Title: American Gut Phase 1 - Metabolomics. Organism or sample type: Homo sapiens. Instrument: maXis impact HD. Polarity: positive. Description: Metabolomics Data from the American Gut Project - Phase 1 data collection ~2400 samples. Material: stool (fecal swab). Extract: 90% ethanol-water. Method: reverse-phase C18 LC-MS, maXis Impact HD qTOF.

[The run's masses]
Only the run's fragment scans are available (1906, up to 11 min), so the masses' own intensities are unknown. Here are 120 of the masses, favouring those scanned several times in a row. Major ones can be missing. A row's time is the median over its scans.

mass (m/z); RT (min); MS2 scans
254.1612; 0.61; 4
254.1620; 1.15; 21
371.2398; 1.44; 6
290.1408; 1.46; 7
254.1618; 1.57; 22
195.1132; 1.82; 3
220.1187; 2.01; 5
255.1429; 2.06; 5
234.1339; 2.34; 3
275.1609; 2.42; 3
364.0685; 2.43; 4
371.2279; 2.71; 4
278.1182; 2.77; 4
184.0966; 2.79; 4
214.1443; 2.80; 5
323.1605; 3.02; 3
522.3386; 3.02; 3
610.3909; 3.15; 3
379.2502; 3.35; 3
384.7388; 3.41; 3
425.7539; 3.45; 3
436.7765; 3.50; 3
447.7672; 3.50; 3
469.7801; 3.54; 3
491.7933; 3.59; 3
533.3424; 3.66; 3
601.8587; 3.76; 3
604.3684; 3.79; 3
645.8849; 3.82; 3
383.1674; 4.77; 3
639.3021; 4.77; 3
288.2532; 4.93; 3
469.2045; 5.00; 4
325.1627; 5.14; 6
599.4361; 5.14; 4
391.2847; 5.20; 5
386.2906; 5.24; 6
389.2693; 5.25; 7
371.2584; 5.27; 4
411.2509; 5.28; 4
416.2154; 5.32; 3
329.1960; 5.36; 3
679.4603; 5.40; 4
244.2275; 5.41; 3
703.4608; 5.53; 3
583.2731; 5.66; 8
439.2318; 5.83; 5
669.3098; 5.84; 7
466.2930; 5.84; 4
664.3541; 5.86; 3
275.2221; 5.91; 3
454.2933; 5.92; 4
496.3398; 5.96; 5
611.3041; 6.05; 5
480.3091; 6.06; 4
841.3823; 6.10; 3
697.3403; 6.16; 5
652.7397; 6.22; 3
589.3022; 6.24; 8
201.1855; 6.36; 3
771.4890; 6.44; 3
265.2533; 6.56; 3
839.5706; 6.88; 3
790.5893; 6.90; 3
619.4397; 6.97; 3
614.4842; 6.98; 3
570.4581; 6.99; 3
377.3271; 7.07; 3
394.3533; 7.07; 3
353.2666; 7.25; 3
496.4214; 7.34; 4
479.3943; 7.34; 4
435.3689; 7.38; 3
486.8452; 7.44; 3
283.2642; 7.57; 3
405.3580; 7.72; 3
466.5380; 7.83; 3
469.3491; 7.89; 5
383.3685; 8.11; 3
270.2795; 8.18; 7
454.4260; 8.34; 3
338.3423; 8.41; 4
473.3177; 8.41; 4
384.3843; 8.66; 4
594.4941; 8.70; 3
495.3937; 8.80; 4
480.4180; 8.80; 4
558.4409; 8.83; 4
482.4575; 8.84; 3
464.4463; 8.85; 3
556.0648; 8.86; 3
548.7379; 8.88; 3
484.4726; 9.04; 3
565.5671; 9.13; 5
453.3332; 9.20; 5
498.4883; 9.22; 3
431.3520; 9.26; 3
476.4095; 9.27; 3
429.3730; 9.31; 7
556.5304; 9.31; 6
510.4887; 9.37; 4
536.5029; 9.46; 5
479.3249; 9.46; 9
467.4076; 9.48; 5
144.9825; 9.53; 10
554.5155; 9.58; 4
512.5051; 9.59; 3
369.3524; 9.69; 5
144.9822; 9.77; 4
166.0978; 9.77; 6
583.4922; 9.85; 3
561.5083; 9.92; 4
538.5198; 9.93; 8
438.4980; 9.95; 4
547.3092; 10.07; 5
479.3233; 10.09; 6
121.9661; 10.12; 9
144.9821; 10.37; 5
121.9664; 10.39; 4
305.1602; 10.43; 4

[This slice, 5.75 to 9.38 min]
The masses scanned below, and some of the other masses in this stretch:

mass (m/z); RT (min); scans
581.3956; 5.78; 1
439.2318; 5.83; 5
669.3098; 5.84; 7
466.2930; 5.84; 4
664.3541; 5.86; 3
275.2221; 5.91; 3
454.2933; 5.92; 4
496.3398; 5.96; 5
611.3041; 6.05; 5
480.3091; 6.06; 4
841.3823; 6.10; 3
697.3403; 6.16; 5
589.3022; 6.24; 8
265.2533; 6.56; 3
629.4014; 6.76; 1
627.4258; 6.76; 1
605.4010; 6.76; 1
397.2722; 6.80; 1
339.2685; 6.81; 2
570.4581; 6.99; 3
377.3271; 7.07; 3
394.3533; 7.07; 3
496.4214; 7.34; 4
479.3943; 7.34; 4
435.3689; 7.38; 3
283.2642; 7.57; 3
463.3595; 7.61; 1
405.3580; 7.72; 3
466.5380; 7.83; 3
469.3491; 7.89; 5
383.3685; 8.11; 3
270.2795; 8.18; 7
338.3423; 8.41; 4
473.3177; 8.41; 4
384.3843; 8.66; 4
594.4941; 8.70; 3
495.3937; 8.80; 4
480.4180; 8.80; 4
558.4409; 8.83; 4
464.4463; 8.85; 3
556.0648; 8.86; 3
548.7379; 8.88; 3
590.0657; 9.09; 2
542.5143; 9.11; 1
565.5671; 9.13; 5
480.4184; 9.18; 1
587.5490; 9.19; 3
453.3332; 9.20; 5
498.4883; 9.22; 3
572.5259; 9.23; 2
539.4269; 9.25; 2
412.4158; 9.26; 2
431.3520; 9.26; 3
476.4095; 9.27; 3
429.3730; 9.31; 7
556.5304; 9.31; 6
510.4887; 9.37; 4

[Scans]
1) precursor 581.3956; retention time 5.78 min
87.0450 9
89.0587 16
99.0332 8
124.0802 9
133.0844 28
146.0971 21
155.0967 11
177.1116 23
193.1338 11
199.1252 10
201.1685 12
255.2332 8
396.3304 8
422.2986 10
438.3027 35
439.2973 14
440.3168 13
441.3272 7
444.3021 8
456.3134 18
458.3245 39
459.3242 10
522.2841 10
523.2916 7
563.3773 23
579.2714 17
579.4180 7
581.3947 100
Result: Low-mass fragments fit 146.0971 C10H12N+, 89.0587 C4H9O2+. Commonly read as 89.0587 (polyethylene glycol unit), though other structures fit. No confident formula. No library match.

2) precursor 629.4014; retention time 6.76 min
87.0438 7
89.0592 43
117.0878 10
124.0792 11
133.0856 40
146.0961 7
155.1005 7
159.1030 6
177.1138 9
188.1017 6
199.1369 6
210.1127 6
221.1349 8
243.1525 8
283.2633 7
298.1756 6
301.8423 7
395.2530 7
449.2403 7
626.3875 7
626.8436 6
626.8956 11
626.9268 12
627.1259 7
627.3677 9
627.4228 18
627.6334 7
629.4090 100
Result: Low-mass fragments fit 146.0961 C10H12N+, 89.0592 C4H9O2+, 87.0438 C4H7O2+. Commonly read as 89.0592 (polyethylene glycol unit), though other structures fit. No confident formula. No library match.

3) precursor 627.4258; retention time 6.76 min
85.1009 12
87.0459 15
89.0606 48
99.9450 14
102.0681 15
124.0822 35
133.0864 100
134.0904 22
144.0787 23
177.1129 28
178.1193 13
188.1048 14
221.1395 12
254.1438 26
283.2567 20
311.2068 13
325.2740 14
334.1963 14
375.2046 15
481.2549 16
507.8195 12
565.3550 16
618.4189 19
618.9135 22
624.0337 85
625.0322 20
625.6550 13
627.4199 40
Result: Low-mass fragments fit 85.1009 C6H13+. No confident formula. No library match.

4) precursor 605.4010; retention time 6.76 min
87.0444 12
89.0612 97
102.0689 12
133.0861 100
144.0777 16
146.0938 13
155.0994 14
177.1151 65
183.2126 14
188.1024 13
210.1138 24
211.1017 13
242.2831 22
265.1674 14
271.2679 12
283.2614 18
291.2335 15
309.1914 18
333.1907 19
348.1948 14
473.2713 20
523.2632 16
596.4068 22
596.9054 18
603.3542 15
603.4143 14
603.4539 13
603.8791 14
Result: Low-mass fragments fit 87.0444 C4H7O2+. No confident formula. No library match.

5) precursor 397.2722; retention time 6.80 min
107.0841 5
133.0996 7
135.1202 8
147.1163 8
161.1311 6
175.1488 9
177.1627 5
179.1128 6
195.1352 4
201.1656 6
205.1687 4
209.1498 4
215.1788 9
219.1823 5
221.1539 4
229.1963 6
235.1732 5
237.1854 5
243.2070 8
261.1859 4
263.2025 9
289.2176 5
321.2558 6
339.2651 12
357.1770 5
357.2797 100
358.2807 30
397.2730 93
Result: Best ion formula, uncertain: C24H38NaO3+. Confidence 0.68.
Peak assignments: 397.2730 = precursor; 357.2797 = C24H37O2+ (loss of HNaO); 339.2651 = C22H36NaO+ (loss of C2H2O2); 261.1859 = C17H25O2+; 237.1854 = C15H25O2+; 215.1788 = C16H23+; 209.1498 = C11H22NaO2+; 195.1352 = C10H20NaO2+; 177.1627 = C13H21+; 175.1488 = C13H19+; 147.1163 = C11H15+

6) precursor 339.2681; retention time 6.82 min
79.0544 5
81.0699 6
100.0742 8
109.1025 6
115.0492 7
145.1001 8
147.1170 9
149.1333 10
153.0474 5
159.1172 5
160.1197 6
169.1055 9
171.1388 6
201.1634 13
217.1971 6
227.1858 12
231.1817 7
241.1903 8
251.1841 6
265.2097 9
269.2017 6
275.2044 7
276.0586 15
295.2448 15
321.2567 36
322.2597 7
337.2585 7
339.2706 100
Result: Losses from the precursor: H2O to 321.2567. Low-mass fragments fit 159.1172 C12H15+, 147.1170 C11H15+, 145.1001 C11H13+, 115.0492 C4H7N2O2+, 81.0699 C6H9+, 79.0544 C6H7+. No confident formula. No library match.

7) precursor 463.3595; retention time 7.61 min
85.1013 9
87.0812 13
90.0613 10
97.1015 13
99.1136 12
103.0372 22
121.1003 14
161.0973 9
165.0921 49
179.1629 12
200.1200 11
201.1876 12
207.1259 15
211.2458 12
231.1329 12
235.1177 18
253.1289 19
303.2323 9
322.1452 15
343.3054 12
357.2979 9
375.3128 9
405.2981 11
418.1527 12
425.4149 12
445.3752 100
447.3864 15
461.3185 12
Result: Low-mass fragments fit 121.1003 C9H13+, 97.1015 C7H13+, 87.0812 C5H11O+, 85.1013 C6H13+. No confident formula. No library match.

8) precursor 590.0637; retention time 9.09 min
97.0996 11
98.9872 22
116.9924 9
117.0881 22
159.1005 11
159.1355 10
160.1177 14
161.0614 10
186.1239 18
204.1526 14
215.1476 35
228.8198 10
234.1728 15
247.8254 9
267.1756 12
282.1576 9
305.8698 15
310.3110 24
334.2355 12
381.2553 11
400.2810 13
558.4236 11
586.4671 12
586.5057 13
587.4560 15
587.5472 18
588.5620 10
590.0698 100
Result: Reads as inorganic or metal-containing ion. This scan alone may not settle the call. Confidence 0.55.

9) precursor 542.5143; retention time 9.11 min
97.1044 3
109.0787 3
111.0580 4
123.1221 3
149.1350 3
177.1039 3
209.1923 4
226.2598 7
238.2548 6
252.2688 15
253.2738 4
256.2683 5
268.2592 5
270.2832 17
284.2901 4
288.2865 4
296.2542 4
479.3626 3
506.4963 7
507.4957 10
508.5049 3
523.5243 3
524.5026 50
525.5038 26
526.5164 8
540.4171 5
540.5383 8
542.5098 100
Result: C33H68NO4+; most likely C33H67NO4 as [M+H]+. No structure assigned.

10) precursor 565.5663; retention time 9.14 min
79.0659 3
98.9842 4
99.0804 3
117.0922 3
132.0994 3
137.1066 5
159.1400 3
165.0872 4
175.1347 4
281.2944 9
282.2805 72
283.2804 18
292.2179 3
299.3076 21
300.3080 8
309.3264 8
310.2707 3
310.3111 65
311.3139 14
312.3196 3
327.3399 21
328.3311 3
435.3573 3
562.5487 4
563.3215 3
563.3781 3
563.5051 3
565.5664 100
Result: Ion formula C36H73N2O2+; adduct and structure open. This scan alone may not settle the call.

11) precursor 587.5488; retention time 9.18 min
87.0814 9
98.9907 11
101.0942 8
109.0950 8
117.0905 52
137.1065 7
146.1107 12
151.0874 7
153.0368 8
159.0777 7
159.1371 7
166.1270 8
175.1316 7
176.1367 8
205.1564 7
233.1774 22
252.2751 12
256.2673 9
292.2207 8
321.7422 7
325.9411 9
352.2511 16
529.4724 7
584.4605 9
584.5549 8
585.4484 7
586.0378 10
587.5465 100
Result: Best ion formula, uncertain: C36H72N2NaO2+. Another ion of the same compound would help confirm this.

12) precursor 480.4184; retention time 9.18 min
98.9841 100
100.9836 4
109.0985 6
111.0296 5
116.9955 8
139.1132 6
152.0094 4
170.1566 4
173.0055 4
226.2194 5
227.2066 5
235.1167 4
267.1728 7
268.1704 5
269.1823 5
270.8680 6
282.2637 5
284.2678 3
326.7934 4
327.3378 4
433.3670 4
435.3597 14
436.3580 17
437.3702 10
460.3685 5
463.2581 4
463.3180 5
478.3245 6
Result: C26H59NO4P+; most likely C26H55O4P as [M+NH4]+. No structure assigned. Confidence 0.73. Likely class: Organic phosphoric acids and derivatives. This scan alone may not settle the call.
Peak assignments: 435.3597 = C24H52O4P+ (loss of C2H7N); 267.1728 = C12H28O4P+; 98.9841 = H4O4P+
Ranked candidates for C26H55O4P [M+NH4]+: didodecyl ethyl phosphate, CCCCCCCCCCCCOP(=O)(OCC)OCCCCCCCCCCCC (0.26); other (0.74)

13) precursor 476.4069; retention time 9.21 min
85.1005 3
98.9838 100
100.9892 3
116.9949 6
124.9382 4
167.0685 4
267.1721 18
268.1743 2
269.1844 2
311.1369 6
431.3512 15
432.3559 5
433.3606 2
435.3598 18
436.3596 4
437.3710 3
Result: Best ion formula, uncertain: C30H54NO3+. This scan alone may not settle the call. Some main peaks are unassigned, so the spectrum may be mixed.

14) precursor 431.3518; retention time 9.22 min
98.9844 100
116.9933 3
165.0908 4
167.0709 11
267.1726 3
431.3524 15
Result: Best ion formula, uncertain: C28H47O3+. This scan alone may not settle the call. Some main peaks are unassigned, so the spectrum may be mixed.

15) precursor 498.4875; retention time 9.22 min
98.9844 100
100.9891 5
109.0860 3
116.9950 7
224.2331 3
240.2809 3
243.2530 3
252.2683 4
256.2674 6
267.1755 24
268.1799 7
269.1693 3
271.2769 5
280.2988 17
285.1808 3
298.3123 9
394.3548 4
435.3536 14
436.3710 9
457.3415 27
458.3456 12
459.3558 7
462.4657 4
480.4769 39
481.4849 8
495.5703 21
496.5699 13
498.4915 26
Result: Best ion formula, uncertain: C31H64NO3+. Some main peaks are unassigned, so the spectrum may be mixed.

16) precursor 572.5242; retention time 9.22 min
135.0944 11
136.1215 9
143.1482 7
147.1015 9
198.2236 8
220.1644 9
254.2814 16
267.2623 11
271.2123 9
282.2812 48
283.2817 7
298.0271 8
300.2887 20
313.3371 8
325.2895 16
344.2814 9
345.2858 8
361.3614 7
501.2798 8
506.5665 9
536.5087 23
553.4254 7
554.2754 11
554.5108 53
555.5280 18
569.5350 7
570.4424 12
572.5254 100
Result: Ion formula C34H70NO5+; adduct and structure open.

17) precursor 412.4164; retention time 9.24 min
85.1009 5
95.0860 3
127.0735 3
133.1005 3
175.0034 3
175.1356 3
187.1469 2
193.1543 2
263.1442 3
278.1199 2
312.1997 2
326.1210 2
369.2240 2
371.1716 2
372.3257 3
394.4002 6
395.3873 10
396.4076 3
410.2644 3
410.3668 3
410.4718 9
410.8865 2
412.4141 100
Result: Ion formula C26H54NO2+; adduct and structure open. This scan alone may not settle the call.

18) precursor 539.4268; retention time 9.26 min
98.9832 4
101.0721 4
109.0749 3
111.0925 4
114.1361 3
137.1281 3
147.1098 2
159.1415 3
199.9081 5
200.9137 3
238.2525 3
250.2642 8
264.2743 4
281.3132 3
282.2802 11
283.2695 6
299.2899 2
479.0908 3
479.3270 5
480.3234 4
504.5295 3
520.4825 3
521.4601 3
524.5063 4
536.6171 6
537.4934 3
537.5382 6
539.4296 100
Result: Low-mass fragments fit 111.0925 C6H11N2+, 109.0749 C6H9N2+. No confident formula. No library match.

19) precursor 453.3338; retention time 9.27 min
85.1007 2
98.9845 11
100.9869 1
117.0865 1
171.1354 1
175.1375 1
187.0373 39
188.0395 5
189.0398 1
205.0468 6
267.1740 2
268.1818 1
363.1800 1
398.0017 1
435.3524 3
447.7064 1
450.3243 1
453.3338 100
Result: Best ion formula, uncertain: C30H45O3+. This scan alone may not settle the call.

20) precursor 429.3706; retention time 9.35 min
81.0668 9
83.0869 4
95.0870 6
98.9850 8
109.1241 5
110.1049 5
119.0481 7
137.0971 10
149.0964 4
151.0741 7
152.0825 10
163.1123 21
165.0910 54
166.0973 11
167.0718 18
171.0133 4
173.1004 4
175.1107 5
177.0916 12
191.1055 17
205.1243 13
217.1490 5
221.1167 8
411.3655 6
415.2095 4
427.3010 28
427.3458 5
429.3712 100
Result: Best ion formula, uncertain: C29H49O2+. Confidence 0.57.
Peak assignments: 429.3712 = precursor; 191.1055 = C12H15O2+; 177.0916 = C11H13O2+; 175.1107 = C12H15O+; 165.0910 = C10H13O2+; 163.1123 = C11H15O+; 152.0825 = C9H12O2+•; 151.0741 = C9H11O2+; 149.0964 = C10H13O+; 119.0481 = C8H7O+

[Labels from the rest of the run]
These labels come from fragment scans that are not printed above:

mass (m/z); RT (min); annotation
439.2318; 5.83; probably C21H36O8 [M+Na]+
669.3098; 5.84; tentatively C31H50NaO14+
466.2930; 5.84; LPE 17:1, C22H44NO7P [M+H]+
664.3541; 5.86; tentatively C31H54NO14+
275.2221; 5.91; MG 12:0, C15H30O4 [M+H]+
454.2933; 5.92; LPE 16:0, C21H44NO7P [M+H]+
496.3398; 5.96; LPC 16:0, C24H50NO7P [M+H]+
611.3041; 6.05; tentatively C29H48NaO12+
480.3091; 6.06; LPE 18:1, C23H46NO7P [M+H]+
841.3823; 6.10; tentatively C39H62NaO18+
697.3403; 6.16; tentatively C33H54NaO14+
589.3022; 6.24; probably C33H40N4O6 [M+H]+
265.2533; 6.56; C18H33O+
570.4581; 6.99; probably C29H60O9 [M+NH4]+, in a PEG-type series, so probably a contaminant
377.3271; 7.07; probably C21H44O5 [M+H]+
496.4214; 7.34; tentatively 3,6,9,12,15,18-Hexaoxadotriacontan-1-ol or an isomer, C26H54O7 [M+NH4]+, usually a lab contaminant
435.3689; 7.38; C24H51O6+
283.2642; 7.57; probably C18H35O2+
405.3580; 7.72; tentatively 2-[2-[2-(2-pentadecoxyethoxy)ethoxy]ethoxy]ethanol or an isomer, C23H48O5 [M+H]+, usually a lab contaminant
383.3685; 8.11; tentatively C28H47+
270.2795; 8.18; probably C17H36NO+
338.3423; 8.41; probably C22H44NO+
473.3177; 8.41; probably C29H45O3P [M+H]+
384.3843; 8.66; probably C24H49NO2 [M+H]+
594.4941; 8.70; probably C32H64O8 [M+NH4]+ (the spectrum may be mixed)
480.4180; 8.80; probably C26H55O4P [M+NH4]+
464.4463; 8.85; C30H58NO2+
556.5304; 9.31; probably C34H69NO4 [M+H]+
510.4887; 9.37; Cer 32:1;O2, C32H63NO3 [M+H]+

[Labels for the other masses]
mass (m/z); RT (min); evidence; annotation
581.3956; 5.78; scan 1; unknown
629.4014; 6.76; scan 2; unknown
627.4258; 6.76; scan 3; unknown
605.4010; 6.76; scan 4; unknown
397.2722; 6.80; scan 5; tentatively C24H38NaO3+
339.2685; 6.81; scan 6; unknown
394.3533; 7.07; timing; probably [M+NH4]+ of the molecule that gives 377.3271 (C21H44O5)
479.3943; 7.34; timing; probably [M+H]+ of the molecule that gives 496.4214 (tentatively 3,6,9,12,15,18-Hexaoxadotriacontan-1-ol or an isomer), usually a lab contaminant
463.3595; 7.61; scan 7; unknown
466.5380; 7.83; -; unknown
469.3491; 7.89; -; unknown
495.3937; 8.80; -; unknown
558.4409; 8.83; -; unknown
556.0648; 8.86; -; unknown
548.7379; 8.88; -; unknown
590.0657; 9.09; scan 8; probably an inorganic or metal-containing ion
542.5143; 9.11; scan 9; probably C33H67NO4 [M+H]+
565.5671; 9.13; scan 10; probably C36H73N2O2+
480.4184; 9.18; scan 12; probably C26H55O4P [M+NH4]+
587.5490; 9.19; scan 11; tentatively C36H72N2NaO2+
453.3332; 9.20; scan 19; tentatively C30H45O3+
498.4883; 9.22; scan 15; tentatively C31H64NO3+ (the spectrum may be mixed)
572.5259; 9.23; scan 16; probably C34H70NO5+
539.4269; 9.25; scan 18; unknown
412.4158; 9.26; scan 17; probably C26H54NO2+
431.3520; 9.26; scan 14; tentatively C28H47O3+ (the spectrum may be mixed)
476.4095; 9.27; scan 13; tentatively C30H54NO3+ (the spectrum may be mixed)
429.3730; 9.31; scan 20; tentatively C29H49O2+

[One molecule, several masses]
- At 7.07 min, 2 masses probably come from one molecule, C21H44O5: 377.3271 [M+H]+ and 394.3533 [M+NH4]+.
- At 7.34 min, 2 masses probably come from one molecule, tentatively 3,6,9,12,15,18-Hexaoxadotriacontan-1-ol or an isomer (C26H54O7), usually a lab contaminant: 496.4214 [M+NH4]+ and 479.3943 [M+H]+.